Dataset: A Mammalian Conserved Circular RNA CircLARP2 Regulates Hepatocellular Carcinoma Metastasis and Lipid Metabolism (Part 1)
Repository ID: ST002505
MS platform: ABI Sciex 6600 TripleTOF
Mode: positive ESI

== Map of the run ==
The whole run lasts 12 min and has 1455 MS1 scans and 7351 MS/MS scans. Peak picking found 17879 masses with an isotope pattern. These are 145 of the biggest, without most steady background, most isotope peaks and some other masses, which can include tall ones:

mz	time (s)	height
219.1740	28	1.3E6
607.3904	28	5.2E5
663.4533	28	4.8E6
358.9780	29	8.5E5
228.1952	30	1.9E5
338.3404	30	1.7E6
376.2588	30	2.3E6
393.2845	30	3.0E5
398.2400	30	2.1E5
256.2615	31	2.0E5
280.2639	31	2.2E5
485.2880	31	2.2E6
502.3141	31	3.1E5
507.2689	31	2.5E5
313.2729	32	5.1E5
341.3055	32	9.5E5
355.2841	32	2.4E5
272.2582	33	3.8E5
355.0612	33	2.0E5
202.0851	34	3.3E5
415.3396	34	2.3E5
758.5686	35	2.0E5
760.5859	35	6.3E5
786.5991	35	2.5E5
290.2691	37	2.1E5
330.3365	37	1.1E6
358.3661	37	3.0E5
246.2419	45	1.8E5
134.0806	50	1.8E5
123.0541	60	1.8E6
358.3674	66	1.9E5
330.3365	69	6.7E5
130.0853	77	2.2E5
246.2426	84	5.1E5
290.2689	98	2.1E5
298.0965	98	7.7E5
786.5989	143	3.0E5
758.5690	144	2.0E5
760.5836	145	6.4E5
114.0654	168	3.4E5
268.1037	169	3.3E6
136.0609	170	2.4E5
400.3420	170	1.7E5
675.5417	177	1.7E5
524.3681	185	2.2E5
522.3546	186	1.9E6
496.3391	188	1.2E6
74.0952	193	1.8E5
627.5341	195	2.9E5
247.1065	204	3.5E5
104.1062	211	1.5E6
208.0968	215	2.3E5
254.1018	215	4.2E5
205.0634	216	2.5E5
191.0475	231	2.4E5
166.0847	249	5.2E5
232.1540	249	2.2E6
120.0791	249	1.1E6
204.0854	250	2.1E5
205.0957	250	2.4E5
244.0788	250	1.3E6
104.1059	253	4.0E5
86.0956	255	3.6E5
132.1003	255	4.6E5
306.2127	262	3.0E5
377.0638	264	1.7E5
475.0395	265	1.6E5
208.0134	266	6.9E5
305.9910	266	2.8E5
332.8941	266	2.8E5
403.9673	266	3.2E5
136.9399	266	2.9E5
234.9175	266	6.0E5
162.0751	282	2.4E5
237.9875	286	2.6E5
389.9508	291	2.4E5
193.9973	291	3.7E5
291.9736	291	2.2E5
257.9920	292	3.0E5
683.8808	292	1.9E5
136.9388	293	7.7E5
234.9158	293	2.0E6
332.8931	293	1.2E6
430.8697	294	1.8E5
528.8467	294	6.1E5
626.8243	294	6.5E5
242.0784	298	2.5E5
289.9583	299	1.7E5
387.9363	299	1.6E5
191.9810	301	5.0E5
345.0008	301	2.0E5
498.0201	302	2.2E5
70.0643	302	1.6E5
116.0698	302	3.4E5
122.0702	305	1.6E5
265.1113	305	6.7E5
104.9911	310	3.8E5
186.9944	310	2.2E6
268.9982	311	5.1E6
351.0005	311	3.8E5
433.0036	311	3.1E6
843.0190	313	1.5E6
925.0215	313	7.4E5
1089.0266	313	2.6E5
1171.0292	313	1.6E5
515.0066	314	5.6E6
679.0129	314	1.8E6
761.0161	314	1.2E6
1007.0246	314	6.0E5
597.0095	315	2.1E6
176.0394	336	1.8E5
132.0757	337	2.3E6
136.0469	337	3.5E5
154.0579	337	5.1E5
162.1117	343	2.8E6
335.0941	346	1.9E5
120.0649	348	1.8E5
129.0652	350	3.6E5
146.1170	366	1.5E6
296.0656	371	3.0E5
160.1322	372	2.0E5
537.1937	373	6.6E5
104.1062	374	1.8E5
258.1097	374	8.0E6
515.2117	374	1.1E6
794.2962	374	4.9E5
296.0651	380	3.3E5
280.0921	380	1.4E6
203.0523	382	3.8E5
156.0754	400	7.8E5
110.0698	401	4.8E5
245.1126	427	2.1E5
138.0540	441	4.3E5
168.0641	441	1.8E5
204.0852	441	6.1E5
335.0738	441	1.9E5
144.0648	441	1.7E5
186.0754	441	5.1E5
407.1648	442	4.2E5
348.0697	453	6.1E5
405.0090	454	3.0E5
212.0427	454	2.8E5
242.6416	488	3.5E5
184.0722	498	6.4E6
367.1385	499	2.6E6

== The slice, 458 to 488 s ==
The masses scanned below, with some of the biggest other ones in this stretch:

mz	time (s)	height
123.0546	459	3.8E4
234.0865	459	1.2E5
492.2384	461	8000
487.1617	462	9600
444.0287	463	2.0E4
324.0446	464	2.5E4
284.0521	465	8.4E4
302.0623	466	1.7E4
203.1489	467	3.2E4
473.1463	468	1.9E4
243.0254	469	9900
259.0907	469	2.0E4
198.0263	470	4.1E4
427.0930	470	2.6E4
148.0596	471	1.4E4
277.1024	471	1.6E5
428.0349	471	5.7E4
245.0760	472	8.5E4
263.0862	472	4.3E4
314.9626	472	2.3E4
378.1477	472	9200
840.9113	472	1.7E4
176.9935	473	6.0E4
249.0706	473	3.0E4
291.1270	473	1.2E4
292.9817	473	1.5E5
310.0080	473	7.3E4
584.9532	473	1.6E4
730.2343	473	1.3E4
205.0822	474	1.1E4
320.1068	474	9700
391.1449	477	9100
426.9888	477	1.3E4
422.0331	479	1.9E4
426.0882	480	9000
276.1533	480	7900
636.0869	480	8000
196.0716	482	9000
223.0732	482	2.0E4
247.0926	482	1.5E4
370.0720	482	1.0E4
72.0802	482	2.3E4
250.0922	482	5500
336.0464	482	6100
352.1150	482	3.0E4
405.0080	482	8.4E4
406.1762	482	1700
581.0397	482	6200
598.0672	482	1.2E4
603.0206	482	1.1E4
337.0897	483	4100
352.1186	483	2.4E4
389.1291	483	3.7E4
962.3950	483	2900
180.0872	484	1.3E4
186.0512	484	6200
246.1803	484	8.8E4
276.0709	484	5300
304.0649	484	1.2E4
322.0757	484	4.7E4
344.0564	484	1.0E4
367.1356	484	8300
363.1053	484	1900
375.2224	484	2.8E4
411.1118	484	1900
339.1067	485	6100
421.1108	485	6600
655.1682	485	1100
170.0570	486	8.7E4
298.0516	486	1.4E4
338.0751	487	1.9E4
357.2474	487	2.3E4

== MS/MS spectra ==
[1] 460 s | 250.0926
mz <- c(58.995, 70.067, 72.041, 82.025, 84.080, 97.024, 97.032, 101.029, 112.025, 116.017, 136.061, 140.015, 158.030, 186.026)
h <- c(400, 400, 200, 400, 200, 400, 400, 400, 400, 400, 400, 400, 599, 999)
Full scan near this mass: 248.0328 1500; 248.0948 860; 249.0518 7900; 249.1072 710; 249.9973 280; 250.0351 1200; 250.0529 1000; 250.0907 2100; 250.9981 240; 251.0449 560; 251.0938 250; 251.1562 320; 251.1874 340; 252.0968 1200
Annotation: Ion formula C10H12N5O3+; adduct and structure open. Possibly formed in the source. Some main peaks are unassigned, so the spectrum may be mixed. The spectrum may be mixed.

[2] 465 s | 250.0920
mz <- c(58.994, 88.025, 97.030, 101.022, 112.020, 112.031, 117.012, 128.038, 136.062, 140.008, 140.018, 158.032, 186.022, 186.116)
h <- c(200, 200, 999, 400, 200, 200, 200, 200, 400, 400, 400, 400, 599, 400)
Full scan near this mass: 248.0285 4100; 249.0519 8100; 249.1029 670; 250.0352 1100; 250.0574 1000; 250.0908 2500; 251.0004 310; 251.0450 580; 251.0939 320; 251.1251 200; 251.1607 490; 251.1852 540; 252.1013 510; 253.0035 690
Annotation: Ion formula C10H12N5O3+; adduct and structure open. Possibly formed in the source. Confidence 0.98.

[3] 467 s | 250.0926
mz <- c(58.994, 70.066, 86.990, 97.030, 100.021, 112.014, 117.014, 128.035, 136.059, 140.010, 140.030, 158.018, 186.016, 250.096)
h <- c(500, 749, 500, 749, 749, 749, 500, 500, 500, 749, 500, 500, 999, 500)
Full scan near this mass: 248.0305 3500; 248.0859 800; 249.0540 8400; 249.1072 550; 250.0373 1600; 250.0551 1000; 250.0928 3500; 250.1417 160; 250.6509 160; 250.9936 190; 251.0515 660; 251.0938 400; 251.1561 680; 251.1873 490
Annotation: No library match. No formula scored well. Small ions: 97.030 C5H5O2+, 70.066 C4H8N+. Commonly read as 70.066 (proline immonium), though other structures fit.

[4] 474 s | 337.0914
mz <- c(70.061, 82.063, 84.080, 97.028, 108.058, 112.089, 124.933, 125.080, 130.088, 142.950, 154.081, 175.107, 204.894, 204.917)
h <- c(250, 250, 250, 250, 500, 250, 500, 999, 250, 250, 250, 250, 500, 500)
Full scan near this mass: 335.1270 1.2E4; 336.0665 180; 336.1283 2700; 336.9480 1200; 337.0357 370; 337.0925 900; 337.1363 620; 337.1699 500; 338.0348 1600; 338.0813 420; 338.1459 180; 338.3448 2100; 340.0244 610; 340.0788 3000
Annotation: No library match. No formula scored well. Small ions: 84.080 C5H10N+. Commonly read as 84.080 (lysine or pipecolate immonium), though other structures fit. The spectrum may be mixed.

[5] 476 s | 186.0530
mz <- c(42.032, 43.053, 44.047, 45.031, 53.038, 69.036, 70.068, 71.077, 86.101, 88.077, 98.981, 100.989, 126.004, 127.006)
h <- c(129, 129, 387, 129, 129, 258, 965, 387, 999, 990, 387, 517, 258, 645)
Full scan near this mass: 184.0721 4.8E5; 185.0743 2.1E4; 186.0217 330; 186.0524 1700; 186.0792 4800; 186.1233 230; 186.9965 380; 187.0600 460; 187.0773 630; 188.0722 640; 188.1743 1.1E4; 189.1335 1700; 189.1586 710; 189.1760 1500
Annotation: Ion formula C4H13NO5P+; adduct and structure open. A better scan would help confirm this. Some main peaks are unassigned, so the spectrum may be mixed. The spectrum may be mixed.

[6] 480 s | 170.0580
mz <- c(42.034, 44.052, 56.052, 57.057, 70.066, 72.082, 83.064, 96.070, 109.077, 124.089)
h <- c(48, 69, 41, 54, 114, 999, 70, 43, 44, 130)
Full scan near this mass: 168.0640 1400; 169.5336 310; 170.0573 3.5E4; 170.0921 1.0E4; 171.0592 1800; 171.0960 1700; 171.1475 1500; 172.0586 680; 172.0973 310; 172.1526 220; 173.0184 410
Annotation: Likely Demanyl phosphate, CN(C)CCOP(=O)(O)O (C4H12NO4P, [M+H]+). Confidence 0.79.
Possible structures for C4H12NO4P [M+H]+ (probability):
Demanyl phosphate, CN(C)CCOP(=O)(O)O, p=79%
other, p=21%

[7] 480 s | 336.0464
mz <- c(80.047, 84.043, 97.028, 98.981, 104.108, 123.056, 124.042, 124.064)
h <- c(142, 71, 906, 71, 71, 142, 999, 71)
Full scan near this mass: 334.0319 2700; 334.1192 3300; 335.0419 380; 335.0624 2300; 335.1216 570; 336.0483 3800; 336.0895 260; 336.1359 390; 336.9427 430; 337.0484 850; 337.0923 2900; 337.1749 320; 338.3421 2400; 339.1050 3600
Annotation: Ion formula C11H15NO9P+; adduct and structure open. Confidence 0.99.

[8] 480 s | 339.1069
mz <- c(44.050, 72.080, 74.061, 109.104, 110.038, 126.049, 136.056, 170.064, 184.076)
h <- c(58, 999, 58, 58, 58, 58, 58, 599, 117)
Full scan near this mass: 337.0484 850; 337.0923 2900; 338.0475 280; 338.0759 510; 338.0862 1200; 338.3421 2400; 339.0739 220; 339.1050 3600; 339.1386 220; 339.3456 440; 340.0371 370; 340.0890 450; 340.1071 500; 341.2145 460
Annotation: Elutes with scan 6, and together they fit one molecule, C4H12NO4P, as [M+H]+ there and [2M+H]+ here. Likely Demanyl phosphate, CN(C)CCOP(=O)(O)O (C4H12NO4P, [2M+H]+). Another ion of the same compound would help confirm this. Confidence 0.75.

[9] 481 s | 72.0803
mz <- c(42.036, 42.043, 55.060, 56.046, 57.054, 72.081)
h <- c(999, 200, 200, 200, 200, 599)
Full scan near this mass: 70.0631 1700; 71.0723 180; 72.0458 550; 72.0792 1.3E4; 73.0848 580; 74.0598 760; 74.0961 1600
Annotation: Best ion formula, uncertain: C4H10N+. A better scan would help confirm this. Some main peaks are unassigned, so the spectrum may be mixed.

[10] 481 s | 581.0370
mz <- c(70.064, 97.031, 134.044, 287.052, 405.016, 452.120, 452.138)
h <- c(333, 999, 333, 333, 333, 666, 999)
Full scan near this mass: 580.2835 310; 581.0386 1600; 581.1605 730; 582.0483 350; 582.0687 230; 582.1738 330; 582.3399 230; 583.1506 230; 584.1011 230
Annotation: Best ion formula, uncertain: C15H23N2O18P2+.

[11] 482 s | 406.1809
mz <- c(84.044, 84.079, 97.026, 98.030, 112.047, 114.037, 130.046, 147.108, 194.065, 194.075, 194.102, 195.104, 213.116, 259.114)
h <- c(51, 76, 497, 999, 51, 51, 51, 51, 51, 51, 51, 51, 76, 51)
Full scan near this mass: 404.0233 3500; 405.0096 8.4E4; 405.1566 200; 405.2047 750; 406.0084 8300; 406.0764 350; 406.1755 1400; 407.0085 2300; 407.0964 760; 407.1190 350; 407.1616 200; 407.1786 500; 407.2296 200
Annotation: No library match. No formula scored well. Small ions: 84.079 C5H10N+, 84.044 C4H6NO+.

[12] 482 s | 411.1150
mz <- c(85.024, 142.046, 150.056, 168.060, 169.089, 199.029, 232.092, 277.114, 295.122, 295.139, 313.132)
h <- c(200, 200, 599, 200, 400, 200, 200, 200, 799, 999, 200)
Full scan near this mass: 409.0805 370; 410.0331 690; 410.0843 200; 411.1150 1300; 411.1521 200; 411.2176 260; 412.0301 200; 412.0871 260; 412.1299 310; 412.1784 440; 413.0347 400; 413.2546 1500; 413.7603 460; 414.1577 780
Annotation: Ion C12H25N2NaO10P+, likely [M+Na]+ of C12H25N2O10P; structure open. Another ion of the same compound would help confirm this. Confidence 0.73.

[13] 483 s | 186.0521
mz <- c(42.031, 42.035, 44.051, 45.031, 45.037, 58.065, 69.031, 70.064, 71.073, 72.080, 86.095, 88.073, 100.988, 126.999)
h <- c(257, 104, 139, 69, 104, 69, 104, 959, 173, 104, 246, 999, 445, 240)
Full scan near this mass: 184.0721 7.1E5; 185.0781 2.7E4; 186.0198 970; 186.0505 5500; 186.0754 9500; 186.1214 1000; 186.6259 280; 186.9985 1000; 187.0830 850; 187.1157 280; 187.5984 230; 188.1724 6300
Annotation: Ion formula C4H13NO5P+; adduct and structure open. The spectrum may be mixed.

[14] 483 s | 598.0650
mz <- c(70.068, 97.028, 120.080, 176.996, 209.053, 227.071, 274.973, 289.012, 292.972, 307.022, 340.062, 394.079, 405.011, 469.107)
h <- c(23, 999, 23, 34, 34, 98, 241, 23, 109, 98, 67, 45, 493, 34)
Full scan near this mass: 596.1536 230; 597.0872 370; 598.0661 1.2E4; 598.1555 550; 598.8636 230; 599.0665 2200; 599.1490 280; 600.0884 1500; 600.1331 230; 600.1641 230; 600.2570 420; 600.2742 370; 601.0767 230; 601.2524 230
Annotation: Ion C15H26N3O18P2+, likely [M+NH4]+ of C15H22N2O18P2; structure open. Confidence 0.93. Likely class: Pyrimidine nucleotides.

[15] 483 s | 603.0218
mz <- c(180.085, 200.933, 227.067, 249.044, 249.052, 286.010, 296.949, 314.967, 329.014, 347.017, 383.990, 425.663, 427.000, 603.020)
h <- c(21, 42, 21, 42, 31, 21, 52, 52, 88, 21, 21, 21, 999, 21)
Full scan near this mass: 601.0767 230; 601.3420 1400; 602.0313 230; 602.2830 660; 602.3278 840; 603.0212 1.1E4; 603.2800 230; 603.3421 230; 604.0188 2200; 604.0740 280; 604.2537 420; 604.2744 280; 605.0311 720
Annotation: Elutes with scan 14, and the two masses fit one molecule, C15H22N2O18P2, as [M+NH4]+ there and [M+Na]+ here. [M+Na]+ of C15H22N2O18P2; a weak lead is Uridine 5'-diphosphoglucuronic acid, O=C(O)C1OC(OP(=O)(O)OP(=O)(O)OCC2OC(n3ccc(=O)[nH]c3=O)C(O)C2O)C(O)C(O)C1O or something close to it. Another ion of the same compound would help confirm this. Confidence 0.53.

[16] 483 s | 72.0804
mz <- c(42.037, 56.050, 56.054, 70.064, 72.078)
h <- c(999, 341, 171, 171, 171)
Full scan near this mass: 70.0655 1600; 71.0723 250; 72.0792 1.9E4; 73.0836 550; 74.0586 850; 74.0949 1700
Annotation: Best ion formula, uncertain: C4H10N+. A better scan would help confirm this. Some main peaks are unassigned, so the spectrum may be mixed.

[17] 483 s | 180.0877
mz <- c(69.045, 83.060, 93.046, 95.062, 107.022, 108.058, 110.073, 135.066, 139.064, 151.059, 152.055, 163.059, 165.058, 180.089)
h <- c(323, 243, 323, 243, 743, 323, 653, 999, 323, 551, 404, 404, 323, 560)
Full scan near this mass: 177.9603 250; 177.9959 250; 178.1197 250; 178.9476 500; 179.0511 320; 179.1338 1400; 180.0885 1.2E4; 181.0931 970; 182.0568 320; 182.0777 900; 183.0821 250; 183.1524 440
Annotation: Ion formula C7H10N5O+; adduct and structure open.

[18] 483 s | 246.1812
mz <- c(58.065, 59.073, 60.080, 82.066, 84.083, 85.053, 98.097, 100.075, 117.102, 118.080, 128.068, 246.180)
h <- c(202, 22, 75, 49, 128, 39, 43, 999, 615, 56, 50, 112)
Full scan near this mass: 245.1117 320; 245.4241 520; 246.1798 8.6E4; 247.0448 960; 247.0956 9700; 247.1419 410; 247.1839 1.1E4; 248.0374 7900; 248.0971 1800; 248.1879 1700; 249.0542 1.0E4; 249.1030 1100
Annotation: Ion formula C11H24N3O3+; adduct and structure open. Confidence 1.00.
Possible structures for C11H24N3O3 [M]+ (probability):
C[N+](C)(C)CC(=O)NCCCCC(N)C(=O)O, p=22%
C[N+](C)(C)CC(=O)NC(CCCCN)C(=O)O (in silico), p=12%
other, p=66%

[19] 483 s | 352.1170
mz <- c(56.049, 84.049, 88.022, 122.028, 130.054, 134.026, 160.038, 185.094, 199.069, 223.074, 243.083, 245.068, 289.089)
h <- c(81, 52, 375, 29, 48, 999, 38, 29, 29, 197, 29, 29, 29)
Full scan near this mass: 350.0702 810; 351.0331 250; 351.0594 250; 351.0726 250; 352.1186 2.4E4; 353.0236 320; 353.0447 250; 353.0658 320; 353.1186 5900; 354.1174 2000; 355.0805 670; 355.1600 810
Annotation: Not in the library, but it fragments like a known compound (CC(=O)NC(CCSCC(N)C(=O)O)C(=O)O) offset by +87.0320 = +C3H5NO2. 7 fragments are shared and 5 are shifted. Ion C12H22N3O7S+, neutral C12H21N3O7S. The formula is firmer than the structure.

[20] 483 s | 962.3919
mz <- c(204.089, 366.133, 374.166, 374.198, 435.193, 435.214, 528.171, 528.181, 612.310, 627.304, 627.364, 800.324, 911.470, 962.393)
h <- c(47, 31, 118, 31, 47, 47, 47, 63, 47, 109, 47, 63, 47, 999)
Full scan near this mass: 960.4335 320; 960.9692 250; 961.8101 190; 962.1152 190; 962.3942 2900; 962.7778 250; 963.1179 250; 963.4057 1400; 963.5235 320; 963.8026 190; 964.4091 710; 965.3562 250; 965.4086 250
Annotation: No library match. No formula scored well.

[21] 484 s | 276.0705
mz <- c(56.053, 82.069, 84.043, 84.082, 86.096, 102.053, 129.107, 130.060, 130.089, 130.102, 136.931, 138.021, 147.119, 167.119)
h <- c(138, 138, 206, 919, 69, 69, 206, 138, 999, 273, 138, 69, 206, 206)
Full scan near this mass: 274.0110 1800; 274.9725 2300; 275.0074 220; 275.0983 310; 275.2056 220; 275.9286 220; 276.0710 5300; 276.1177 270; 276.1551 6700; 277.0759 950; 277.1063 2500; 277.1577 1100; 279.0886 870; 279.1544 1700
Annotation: Best ion formula, uncertain: C10H14NO8+. Another ion of the same compound would help confirm this. Some main peaks are unassigned, so the spectrum may be mixed. The spectrum may be mixed.

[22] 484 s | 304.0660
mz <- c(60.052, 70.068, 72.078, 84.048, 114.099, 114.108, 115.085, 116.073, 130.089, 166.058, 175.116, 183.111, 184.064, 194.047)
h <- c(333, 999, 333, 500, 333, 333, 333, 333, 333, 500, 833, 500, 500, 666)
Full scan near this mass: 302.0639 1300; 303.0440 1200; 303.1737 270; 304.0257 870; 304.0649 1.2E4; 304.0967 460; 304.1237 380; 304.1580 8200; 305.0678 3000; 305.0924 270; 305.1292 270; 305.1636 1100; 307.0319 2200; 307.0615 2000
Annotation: Ion formula C11H14NO9+; adduct and structure open. Another ion of the same compound would help confirm this. Some main peaks are unassigned, so the spectrum may be mixed.

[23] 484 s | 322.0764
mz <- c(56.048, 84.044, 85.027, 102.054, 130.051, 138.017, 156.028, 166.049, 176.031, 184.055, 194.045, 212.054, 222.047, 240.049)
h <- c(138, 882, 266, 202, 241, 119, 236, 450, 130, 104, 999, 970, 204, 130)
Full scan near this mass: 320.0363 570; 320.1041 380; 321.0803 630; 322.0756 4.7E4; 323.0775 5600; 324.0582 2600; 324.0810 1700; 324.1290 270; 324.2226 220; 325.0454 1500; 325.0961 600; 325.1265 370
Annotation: Ion C11H16NO10+, likely [M+H]+ of C11H15NO10; structure open. Confidence 0.98. Likely class: Carboxylic acids and derivatives.

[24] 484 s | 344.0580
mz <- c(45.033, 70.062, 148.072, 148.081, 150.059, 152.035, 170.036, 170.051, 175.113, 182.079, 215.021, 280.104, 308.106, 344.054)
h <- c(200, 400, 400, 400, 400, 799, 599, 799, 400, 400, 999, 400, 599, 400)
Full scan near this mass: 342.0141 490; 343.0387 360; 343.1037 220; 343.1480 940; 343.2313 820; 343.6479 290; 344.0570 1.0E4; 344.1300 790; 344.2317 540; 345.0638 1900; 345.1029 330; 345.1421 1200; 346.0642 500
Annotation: Elutes with scan 23, and the two masses fit one molecule, C11H15NO10, as [M+H]+ there and [M+Na]+ here. The ion is then C11H15NNaO10+.

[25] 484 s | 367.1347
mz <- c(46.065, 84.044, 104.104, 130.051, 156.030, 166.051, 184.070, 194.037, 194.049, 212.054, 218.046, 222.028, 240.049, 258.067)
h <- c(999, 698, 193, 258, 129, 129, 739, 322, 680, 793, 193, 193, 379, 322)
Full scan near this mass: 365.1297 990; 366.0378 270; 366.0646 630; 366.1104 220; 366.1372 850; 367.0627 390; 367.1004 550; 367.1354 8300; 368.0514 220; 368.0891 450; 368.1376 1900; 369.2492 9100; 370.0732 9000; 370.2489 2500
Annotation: Possibly a dimer of the ion at 184.070. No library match. No formula scored well. Small ions: 84.044 C4H6NO+, 46.065 C2H8N+. Commonly read as 84.044 (glutamate or glutamine fragment), though other structures fit.

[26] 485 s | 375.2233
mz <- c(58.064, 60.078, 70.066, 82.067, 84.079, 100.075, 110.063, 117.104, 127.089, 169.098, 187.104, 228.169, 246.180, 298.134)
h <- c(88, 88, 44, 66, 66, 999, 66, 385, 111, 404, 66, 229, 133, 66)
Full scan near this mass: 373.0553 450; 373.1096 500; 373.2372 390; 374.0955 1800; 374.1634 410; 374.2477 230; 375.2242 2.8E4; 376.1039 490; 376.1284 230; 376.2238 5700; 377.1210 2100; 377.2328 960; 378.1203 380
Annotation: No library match. No formula scored well. Losses from the precursor: C5H7NO3 to 246.180. Small ions: 58.064 C3H8N+.

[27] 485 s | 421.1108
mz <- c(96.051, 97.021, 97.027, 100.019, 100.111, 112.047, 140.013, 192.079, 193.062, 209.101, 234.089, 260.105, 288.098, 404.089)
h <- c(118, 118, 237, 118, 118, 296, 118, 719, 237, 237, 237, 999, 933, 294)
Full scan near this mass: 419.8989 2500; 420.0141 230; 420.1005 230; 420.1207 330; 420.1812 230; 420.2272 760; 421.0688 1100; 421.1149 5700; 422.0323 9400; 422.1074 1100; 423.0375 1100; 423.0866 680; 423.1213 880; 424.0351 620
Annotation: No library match. Tentative formulas, best first: C19H18N4NaO6+, score 0.08. Small ions: 100.111 C6H14N+.

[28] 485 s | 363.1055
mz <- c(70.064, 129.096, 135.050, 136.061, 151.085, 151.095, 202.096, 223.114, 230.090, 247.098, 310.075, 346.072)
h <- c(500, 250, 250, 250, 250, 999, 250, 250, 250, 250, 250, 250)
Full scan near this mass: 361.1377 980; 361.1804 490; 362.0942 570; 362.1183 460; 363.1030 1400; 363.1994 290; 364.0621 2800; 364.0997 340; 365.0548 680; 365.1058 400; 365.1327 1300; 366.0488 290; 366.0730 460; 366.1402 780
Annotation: Best ion formula, uncertain: C13H19N2O10+. Another ion of the same compound would help confirm this. Confidence 0.65.

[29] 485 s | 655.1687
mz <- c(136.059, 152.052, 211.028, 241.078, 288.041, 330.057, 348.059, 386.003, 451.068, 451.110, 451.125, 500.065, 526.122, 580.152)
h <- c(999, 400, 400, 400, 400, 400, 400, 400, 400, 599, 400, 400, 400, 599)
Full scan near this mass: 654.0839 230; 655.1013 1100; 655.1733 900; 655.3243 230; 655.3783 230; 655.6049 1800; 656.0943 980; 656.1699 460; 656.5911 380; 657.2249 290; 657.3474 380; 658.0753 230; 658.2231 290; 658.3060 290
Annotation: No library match. No formula scored well. Losses from the precursor: C5H7NO3 to 526.122. The spectrum may be mixed.

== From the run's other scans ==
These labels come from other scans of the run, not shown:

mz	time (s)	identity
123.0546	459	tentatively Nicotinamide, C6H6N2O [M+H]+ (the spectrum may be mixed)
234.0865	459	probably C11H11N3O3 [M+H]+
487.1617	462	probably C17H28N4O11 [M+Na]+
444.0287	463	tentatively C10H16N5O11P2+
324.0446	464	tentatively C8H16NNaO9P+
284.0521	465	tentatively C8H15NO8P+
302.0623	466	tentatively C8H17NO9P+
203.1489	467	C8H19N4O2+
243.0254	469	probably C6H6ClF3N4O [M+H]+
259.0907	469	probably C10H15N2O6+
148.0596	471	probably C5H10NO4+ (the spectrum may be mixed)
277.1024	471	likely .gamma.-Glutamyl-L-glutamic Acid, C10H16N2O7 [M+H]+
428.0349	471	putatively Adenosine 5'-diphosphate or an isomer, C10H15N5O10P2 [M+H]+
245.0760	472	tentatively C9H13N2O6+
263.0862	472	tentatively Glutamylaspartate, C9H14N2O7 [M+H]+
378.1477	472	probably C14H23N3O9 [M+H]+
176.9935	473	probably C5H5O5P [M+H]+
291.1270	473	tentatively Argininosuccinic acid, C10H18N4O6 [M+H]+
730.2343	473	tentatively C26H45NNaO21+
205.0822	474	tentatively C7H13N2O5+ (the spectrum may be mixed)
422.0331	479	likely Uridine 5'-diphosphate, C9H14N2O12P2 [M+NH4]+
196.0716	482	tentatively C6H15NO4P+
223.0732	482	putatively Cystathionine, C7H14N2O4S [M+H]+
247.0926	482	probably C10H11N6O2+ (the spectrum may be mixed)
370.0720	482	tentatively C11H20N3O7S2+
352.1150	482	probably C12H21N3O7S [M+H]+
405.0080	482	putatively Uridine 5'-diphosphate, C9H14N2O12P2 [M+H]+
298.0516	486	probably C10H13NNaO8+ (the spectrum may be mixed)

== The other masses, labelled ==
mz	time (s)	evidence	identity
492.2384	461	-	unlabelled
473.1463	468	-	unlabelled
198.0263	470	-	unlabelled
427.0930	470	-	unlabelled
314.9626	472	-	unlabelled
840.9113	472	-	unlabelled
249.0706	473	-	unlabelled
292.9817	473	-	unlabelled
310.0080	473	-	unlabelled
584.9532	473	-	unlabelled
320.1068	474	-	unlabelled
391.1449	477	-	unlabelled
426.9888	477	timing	probably [M+Na]+ of the molecule that gives 422.0331 (likely Uridine 5'-diphosphate)
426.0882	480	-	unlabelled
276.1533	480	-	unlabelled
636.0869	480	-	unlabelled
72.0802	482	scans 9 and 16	tentatively C4H10N+ (the spectrum may be mixed)
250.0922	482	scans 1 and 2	probably C10H12N5O3+ (the spectrum may be mixed)
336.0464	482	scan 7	C11H15NO9P+
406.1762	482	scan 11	unlabelled
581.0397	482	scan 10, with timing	probably [M+H]+ of the molecule that gives 603.0206 (tentatively Uridine 5'-diphosphoglucuronic acid or an isomer)
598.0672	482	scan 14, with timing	probably [M+NH4]+ of the molecule that gives 603.0206 (tentatively Uridine 5'-diphosphoglucuronic acid or an isomer)
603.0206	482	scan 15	tentatively Uridine 5'-diphosphoglucuronic acid or an isomer, C15H22N2O18P2 [M+Na]+
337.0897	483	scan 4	unlabelled
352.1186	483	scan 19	C12H22N3O7S+
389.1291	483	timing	probably [M+H]+ of the molecule that gives 411.1118 (C12H25N2O10P)
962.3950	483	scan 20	unlabelled
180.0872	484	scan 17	probably C7H10N5O+
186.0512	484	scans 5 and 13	probably C4H13NO5P+ (the spectrum may be mixed)
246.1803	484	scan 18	C11H24N3O3+
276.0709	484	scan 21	tentatively C10H14NO8+ (the spectrum may be mixed)
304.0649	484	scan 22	probably C11H14NO9+ (the spectrum may be mixed)
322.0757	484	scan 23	probably C11H15NO10 [M+H]+
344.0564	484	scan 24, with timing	probably [M+Na]+ of the molecule that gives 322.0757 (C11H15NO10)
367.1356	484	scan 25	unlabelled
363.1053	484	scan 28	tentatively C13H19N2O10+
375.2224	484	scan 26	unlabelled
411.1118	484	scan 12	probably C12H25N2O10P [M+Na]+
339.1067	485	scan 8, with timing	probably [2M+H]+ of the molecule that gives 170.0570 (likely Demanyl phosphate)
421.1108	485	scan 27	unlabelled
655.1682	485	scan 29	unlabelled
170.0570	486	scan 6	likely Demanyl phosphate, C4H12NO4P [M+H]+
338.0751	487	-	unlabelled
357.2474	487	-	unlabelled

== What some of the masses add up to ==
- At 479 s, 2 masses probably come from one molecule, likely Uridine 5'-diphosphate (C9H14N2O12P2): 422.0331 [M+NH4]+ and 426.9888 [M+Na]+.
- At 482 s, 3 masses probably come from one molecule, tentatively Uridine 5'-diphosphoglucuronic acid or an isomer (C15H22N2O18P2): 603.0206 [M+Na]+, 581.0397 [M+H]+ and 598.0672 [M+NH4]+.
- At 484 s, 2 masses probably come from one molecule, C11H15NO10: 322.0757 [M+H]+ and 344.0564 [M+Na]+.
- At 484 s, 2 masses probably come from one molecule, C12H25N2O10P: 411.1118 [M+Na]+ and 389.1291 [M+H]+.
- At 486 s, 2 masses probably come from one molecule, likely Demanyl phosphate (C4H12NO4P): 170.0570 [M+H]+ and 339.1067 [2M+H]+.